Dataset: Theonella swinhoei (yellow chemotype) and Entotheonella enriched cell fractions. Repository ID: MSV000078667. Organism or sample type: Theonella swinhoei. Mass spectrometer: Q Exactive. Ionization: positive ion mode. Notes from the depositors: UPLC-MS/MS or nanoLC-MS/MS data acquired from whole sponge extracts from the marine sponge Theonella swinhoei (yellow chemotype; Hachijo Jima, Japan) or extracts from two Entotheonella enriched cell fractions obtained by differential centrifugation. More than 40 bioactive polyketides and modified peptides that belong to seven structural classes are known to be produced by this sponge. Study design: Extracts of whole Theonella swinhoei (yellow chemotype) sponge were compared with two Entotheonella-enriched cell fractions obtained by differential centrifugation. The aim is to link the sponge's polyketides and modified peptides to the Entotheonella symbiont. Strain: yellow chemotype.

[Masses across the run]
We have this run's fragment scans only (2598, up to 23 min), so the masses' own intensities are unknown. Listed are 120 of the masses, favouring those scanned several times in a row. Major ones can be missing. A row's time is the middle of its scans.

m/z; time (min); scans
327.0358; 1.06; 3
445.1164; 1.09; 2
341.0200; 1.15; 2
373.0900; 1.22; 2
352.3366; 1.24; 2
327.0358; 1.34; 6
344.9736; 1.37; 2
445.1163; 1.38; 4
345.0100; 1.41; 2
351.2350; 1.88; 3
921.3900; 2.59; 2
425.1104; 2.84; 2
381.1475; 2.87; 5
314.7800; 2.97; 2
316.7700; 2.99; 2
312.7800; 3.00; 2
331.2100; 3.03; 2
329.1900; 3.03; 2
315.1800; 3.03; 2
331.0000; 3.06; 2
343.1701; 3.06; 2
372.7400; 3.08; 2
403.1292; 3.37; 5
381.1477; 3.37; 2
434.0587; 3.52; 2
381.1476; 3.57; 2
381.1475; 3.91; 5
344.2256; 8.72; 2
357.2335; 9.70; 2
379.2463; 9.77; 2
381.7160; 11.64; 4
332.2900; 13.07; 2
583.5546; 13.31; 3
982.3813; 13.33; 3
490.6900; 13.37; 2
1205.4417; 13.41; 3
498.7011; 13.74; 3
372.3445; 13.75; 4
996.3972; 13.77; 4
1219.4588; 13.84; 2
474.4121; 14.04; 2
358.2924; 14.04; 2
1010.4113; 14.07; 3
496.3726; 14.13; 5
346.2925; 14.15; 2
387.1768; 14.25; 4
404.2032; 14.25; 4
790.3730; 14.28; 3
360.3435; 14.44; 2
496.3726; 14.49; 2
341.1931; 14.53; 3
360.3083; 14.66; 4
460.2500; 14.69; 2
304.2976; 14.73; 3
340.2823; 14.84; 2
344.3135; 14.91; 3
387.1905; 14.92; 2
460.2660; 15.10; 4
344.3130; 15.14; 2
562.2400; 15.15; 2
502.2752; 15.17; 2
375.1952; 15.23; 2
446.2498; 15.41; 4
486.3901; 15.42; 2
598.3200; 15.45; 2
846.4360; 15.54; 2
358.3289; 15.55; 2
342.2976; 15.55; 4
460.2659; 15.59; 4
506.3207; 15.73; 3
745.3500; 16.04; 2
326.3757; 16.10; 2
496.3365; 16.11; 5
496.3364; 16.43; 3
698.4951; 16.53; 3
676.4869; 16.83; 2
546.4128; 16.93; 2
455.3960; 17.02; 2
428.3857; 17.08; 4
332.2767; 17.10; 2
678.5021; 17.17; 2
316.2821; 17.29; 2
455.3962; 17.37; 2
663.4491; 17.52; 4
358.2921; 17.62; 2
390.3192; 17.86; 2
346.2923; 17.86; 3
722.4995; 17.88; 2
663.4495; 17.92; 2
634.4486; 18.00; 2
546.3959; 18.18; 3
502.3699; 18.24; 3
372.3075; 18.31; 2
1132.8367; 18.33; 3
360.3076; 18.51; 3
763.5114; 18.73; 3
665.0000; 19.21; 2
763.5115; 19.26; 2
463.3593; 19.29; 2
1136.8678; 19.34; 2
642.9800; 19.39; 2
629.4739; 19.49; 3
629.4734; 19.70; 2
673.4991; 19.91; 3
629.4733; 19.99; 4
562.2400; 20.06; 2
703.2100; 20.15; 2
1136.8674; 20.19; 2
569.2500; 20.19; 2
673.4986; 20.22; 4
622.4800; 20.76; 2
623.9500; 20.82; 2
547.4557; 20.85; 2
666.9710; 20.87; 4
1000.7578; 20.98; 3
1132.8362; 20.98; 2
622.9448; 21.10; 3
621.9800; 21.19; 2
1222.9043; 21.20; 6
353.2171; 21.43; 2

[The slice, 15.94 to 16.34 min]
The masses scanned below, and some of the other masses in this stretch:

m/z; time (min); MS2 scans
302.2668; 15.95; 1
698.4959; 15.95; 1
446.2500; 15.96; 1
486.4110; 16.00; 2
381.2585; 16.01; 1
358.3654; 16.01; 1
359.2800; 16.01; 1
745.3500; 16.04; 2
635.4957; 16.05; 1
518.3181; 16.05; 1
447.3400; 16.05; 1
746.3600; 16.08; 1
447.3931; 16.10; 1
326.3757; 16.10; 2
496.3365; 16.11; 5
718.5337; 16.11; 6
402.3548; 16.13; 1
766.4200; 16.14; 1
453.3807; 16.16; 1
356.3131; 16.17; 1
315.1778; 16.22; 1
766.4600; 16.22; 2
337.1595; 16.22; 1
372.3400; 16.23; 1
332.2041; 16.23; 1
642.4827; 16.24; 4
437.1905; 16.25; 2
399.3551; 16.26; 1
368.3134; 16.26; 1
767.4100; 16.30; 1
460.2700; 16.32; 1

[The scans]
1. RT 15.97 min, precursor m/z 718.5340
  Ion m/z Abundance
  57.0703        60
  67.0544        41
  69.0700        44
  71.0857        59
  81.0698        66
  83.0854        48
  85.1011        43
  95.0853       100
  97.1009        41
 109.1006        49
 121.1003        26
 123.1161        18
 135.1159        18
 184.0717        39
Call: Composition C39H77NO8P+; not identified further. Confidence 0.99.
Annotated peaks:
- 57.0703 C4H9+
- 67.0544 C5H7+
- 69.0700 C5H9+
- 71.0857 C5H11+
- 81.0698 C6H9+
- 83.0854 C6H11+
- 85.1011 C6H13+
- 95.0853 C7H11+
- 97.1009 C7H13+
- 109.1006 C8H13+
- 121.1003 C9H13+
- 123.1161 C9H15+
- 135.1159 C10H15+
- 184.0717 C5H15NO4P+

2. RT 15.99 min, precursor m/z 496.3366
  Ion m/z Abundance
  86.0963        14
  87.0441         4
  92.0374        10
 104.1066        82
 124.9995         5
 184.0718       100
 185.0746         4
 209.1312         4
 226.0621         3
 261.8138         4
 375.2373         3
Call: Lipid: LPC 16:0 (C24H50NO7P, [M+H]+).
Annotated peaks:
- 86.0963 C5H12N+
- 87.0441 C4H7O2+
- 104.1066 C5H14NO+
- 124.9995 C2H6O4P+
- 184.0718 C5H15NO4P+

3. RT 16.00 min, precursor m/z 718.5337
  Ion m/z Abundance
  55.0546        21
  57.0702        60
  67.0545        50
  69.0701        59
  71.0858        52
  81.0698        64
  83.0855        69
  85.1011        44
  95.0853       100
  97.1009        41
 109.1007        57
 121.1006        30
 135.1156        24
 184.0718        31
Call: Composition C39H77NO8P+; not identified further. Confidence 0.99.
Annotated peaks:
- 55.0546 C4H7+
- 57.0702 C4H9+
- 67.0545 C5H7+
- 69.0701 C5H9+
- 71.0858 C5H11+
- 81.0698 C6H9+
- 83.0855 C6H11+
- 85.1011 C6H13+
- 95.0853 C7H11+
- 97.1009 C7H13+
- 109.1007 C8H13+
- 121.1006 C9H13+
- 135.1156 C10H15+
- 184.0718 C5H15NO4P+

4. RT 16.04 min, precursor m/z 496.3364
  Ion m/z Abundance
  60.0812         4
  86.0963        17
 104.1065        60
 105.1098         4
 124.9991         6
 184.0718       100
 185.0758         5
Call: lysophosphatidylcholine; LPC 16:0; C24H50NO7P; [M+H]+.
Annotated peaks:
- 60.0812 C3H10N+
- 86.0963 C5H12N+
- 104.1065 C5H14NO+
- 124.9991 C2H6O4P+
- 184.0718 C5H15NO4P+

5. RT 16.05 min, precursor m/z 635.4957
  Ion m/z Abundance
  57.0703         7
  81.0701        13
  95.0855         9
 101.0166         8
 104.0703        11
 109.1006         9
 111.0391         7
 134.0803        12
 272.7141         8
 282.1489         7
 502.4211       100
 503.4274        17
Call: Fragments with one fitting formula: 134.0803 C5H12NO3+, 109.1006 C8H13+, 104.0703 C4H10NO2+, 95.0855 C7H11+, 81.0701 C6H9+, 57.0703 C4H9+. Formula candidates: C37H67N2O6+ 0.46; C34H71N2O6S+ 0.09.

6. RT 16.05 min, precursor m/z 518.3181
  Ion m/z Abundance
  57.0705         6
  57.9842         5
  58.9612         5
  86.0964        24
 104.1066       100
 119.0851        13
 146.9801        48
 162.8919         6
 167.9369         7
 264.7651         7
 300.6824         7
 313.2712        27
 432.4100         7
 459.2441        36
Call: Appears at about the same time as scan 2, and together they fit one molecule, C24H50NO7P, as [M+H]+ there and [M+Na]+ here. [M+Na]+ of LPC 16:0, C24H50NO7P; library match, given at the level the spectrum supports. The spectrum gives chain length, not branching or attachment site.
Annotated peaks:
- 86.0964 C5H12N+
- 104.1066 C5H14NO+
- 146.9801 C2H5NaO4P+
- 313.2712 C19H37O3+

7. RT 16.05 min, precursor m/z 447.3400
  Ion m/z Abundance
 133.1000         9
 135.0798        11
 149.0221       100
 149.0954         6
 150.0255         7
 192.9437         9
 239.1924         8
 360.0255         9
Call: Fragments with one fitting formula: 149.0954 C10H13O+, 135.0798 C9H11O+, 133.1000 C10H13+.

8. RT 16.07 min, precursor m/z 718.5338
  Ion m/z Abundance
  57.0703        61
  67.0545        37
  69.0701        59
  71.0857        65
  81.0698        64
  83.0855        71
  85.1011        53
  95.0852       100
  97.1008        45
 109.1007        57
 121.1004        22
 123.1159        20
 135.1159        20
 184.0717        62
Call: Composition C39H77NO8P+; not identified further. Confidence 0.99.
Annotated peaks:
- 57.0703 C4H9+
- 67.0545 C5H7+
- 69.0701 C5H9+
- 71.0857 C5H11+
- 81.0698 C6H9+
- 83.0855 C6H11+
- 85.1011 C6H13+
- 95.0852 C7H11+
- 97.1008 C7H13+
- 109.1007 C8H13+
- 121.1004 C9H13+
- 123.1159 C9H15+
- 135.1159 C10H15+
- 184.0717 C5H15NO4P+

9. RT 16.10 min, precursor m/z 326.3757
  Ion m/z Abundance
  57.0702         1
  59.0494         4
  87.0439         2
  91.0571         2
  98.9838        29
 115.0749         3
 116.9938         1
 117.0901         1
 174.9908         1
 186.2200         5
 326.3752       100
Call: Tentative composition C22H48N+.

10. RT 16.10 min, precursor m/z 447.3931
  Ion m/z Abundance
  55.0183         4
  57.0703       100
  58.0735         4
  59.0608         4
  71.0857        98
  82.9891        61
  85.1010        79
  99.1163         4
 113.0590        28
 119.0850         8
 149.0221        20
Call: Likely formula C26H55O3P ([M+H]+, ion C26H56O3P+). Confidence 0.87.
Annotated peaks:
- 57.0703 C4H9+
- 71.0857 C5H11+
- 82.9891 H4O3P+
- 85.1010 C6H13+
- 119.0850 C9H11+

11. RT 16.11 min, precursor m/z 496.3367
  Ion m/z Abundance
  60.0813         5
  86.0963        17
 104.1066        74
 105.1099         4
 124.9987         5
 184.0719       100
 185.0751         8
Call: Level 3: LPC 16:0 | C24H50NO7P | [M+H]+.
Annotated peaks:
- 60.0813 C3H10N+
- 86.0963 C5H12N+
- 104.1066 C5H14NO+
- 124.9987 C2H6O4P+
- 184.0719 C5H15NO4P+

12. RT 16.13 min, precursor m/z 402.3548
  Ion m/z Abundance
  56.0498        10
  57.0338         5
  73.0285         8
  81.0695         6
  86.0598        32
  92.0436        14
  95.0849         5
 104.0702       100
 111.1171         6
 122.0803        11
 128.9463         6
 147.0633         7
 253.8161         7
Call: Tentative composition C23H48NO4+. Confidence 0.79.
Annotated peaks:
- 56.0498 C3H6N+
- 57.0338 C3H5O+
- 73.0285 C3H5O2+
- 81.0695 C6H9+
- 86.0598 C4H8NO+
- 95.0849 C7H11+
- 104.0702 C4H10NO2+
- 111.1171 C8H15+
- 122.0803 C4H12NO3+

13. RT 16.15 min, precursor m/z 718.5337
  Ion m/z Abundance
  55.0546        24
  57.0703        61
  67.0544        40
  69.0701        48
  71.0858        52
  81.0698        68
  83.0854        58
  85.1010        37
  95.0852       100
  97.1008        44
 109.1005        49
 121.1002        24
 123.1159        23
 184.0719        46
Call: Composition C39H77NO8P+; not identified further. Confidence 0.99.
Annotated peaks:
- 55.0546 C4H7+
- 57.0703 C4H9+
- 67.0544 C5H7+
- 69.0701 C5H9+
- 71.0858 C5H11+
- 81.0698 C6H9+
- 83.0854 C6H11+
- 85.1010 C6H13+
- 95.0852 C7H11+
- 97.1008 C7H13+
- 109.1005 C8H13+
- 121.1002 C9H13+
- 123.1159 C9H15+
- 184.0719 C5H15NO4P+

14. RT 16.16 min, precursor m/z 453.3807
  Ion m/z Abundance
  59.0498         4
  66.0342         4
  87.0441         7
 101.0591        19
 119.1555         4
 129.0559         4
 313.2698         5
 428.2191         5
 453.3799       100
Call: Fragments with one fitting formula: 101.0591 C5H9O2+, 87.0441 C4H7O2+, 66.0342 C4H4N+.

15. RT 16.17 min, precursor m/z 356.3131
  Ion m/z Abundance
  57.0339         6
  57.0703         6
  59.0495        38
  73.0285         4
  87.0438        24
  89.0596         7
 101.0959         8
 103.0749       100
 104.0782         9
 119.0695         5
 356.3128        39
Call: Tentative composition C21H42NO3+. Confidence 0.84.
Annotated peaks:
- 57.0339 C3H5O+
- 57.0703 C4H9+
- 59.0495 C3H7O+
- 73.0285 C3H5O2+
- 87.0438 C4H7O2+
- 101.0959 C6H13O+
- 103.0749 C5H11O2+
- 119.0695 C5H11O3+
- 356.3128 precursor

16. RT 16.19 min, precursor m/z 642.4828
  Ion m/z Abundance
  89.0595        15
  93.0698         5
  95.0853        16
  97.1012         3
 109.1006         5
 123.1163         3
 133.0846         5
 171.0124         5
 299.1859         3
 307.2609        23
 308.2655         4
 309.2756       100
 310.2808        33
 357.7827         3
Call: Fragments with one fitting formula: 109.1006 C8H13+, 95.0853 C7H11+, 93.0698 C7H9+, 89.0595 C4H9O2+.

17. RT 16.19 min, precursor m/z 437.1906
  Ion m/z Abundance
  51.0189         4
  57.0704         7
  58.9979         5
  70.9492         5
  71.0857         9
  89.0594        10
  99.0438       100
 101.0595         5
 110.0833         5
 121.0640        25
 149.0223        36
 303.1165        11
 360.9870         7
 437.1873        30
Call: Tentative composition C24H30NaO6+. Confidence 0.76.
Annotated peaks:
- 57.0704 C4H9+
- 71.0857 C5H11+
- 99.0438 C5H7O2+
- 101.0595 C5H9O2+
- 121.0640 C8H9O+
- 149.0223 C8H5O3+
- 437.1873 precursor

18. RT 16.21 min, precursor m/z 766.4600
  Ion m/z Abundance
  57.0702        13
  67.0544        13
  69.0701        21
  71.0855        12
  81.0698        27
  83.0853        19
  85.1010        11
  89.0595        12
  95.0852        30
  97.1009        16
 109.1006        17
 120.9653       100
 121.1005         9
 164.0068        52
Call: Fragments with one fitting formula: 121.1005 C9H13+, 109.1006 C8H13+, 97.1009 C7H13+, 95.0852 C7H11+, 89.0595 C4H9O2+, 85.1010 C6H13+, 83.0853 C6H11+, 81.0698 C6H9+, 71.0855 C5H11+, 69.0701 C5H9+, 67.0544 C5H7+, 57.0702 C4H9+.

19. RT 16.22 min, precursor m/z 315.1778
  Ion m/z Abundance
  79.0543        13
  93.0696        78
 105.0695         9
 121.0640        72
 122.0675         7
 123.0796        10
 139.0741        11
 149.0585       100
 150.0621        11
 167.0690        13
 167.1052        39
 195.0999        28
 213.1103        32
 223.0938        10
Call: Likely formula C16H26O6 ([M+H]+, ion C16H27O6+). Confidence 0.91.
Annotated peaks:
- 79.0543 C6H7+
- 93.0696 C7H9+
- 105.0695 C8H9+
- 121.0640 C8H9O+
- 123.0796 C8H11O+
- 139.0741 C8H11O2+
- 149.0585 C9H9O2+
- 167.0690 C9H11O3+
- 167.1052 C10H15O2+
- 195.0999 C11H15O3+
- 213.1103 C11H17O4+

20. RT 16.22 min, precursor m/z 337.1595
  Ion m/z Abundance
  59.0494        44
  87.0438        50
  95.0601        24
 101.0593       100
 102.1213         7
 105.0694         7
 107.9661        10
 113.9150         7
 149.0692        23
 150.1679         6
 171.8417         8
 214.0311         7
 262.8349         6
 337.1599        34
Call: Comes out with scan 19, and the two masses fit one molecule, C16H26O6, as [M+H]+ there and [M+Na]+ here. So this ion is probably C16H26NaO6+.
Annotated peaks:
- 59.0494 C3H7O+
- 87.0438 C4H7O2+
- 101.0593 C5H9O2+
- 105.0694 C8H9+
- 337.1599 precursor

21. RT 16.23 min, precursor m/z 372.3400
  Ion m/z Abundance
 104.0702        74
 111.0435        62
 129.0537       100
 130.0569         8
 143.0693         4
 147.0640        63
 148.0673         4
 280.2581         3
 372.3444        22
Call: Fragments with one fitting formula: 111.0435 C6H7O2+, 104.0702 C4H10NO2+.

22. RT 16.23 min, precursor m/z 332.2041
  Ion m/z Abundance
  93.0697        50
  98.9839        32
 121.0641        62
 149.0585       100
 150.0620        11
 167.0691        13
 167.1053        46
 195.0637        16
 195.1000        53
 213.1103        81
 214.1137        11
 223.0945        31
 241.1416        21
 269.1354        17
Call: Elutes with scan 19, and together they fit one molecule, C16H26O6, as [M+H]+ there and [M+NH4]+ here. The ion is then C16H30NO6+.
Annotated peaks:
- 93.0697 C7H9+
- 121.0641 C8H9O+
- 149.0585 C9H9O2+
- 167.0691 C9H11O3+
- 167.1053 C10H15O2+
- 213.1103 C11H17O4+
- 241.1416 C13H21O4+ loss of C3H9NO2

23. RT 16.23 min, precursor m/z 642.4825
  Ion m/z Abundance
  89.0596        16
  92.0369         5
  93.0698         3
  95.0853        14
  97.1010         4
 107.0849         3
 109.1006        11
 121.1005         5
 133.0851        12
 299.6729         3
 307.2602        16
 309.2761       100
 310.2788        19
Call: Fragments with one fitting formula: 133.0851 C6H13O3+, 121.1005 C9H13+, 109.1006 C8H13+, 95.0853 C7H11+, 89.0596 C4H9O2+.

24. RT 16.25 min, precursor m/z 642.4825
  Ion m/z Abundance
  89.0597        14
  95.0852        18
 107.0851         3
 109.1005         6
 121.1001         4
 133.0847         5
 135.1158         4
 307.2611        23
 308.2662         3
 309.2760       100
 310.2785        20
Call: Fragments with one fitting formula: 109.1005 C8H13+, 95.0852 C7H11+, 89.0597 C4H9O2+. Formula candidates: C43H64NO3+ 0.34.

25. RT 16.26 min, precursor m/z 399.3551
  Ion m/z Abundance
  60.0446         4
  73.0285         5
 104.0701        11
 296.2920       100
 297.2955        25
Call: [M+H]+ of C23H46N2O3; probably pendecamaine, CCCCCCCCCCCCCCCC(=O)NCCC[N+](C)(C)CC(=O)[O-] or a near isomer. Confidence 0.80.
Annotated peaks:
- 73.0285 C3H5O2+
- 104.0701 C4H10NO2+
- 296.2920 C19H38NO+

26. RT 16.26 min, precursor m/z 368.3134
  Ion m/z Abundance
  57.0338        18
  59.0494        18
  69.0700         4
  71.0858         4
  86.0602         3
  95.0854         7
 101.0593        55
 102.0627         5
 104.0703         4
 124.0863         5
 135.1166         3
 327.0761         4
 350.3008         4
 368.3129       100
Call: Composition C22H42NO3+; not identified further. Confidence 0.97.
Annotated peaks:
- 57.0338 C3H5O+
- 59.0494 C3H7O+
- 69.0700 C5H9+
- 71.0858 C5H11+
- 86.0602 C4H8NO+
- 95.0854 C7H11+
- 101.0593 C5H9O2+
- 104.0703 C4H10NO2+
- 135.1166 C10H15+
- 368.3129 precursor

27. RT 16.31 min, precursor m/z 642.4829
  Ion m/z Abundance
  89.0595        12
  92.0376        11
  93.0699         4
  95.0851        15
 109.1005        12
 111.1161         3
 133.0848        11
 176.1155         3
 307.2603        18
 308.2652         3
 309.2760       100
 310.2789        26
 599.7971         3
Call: Fragments with one fitting formula: 109.1005 C8H13+, 95.0851 C7H11+, 89.0595 C4H9O2+.

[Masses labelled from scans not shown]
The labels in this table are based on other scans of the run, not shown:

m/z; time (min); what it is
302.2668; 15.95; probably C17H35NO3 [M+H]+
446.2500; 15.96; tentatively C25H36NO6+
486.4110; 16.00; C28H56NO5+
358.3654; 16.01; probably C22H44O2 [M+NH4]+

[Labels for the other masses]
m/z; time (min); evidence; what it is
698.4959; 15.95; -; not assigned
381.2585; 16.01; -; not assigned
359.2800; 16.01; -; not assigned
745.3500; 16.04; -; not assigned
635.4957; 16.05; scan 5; not assigned
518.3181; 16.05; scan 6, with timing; probably [M+Na]+ of the molecule that gives 496.3365 (LPC 16:0)
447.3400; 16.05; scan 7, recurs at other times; not assigned (perhaps background, or a peak's tail)
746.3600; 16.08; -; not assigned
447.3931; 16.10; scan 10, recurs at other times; probably C26H55O3P [M+H]+ (perhaps background, or a peak's tail)
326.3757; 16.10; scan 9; tentatively C22H48N+
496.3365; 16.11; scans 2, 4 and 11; LPC 16:0, C24H50NO7P [M+H]+
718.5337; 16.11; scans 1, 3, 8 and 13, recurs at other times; C39H77NO8P+ (perhaps background, or a peak's tail)
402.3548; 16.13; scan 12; tentatively C23H48NO4+
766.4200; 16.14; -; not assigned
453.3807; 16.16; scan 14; not assigned
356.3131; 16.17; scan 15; tentatively C21H42NO3+
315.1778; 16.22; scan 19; probably C16H26O6 [M+H]+
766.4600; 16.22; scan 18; not assigned
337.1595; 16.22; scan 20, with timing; probably [M+Na]+ of the molecule that gives 315.1778 (C16H26O6)
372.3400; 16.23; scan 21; not assigned
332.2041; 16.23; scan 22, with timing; probably [M+NH4]+ of the molecule that gives 315.1778 (C16H26O6)
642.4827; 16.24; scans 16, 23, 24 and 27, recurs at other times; not assigned (perhaps background, or a peak's tail)
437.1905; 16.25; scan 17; tentatively C24H30NaO6+
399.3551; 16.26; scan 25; likely pendecamaine or an isomer, C23H46N2O3 [M+H]+, usually a lab contaminant
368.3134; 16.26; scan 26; C22H42NO3+
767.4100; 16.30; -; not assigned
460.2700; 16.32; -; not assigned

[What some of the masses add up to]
- At 16.11 min, 2 masses probably come from one molecule, LPC 16:0 (C24H50NO7P): 496.3365 [M+H]+ and 518.3181 [M+Na]+.
- At 16.22 min, 3 masses probably come from one molecule, C16H26O6: 315.1778 [M+H]+, 337.1595 [M+Na]+ and 332.2041 [M+NH4]+.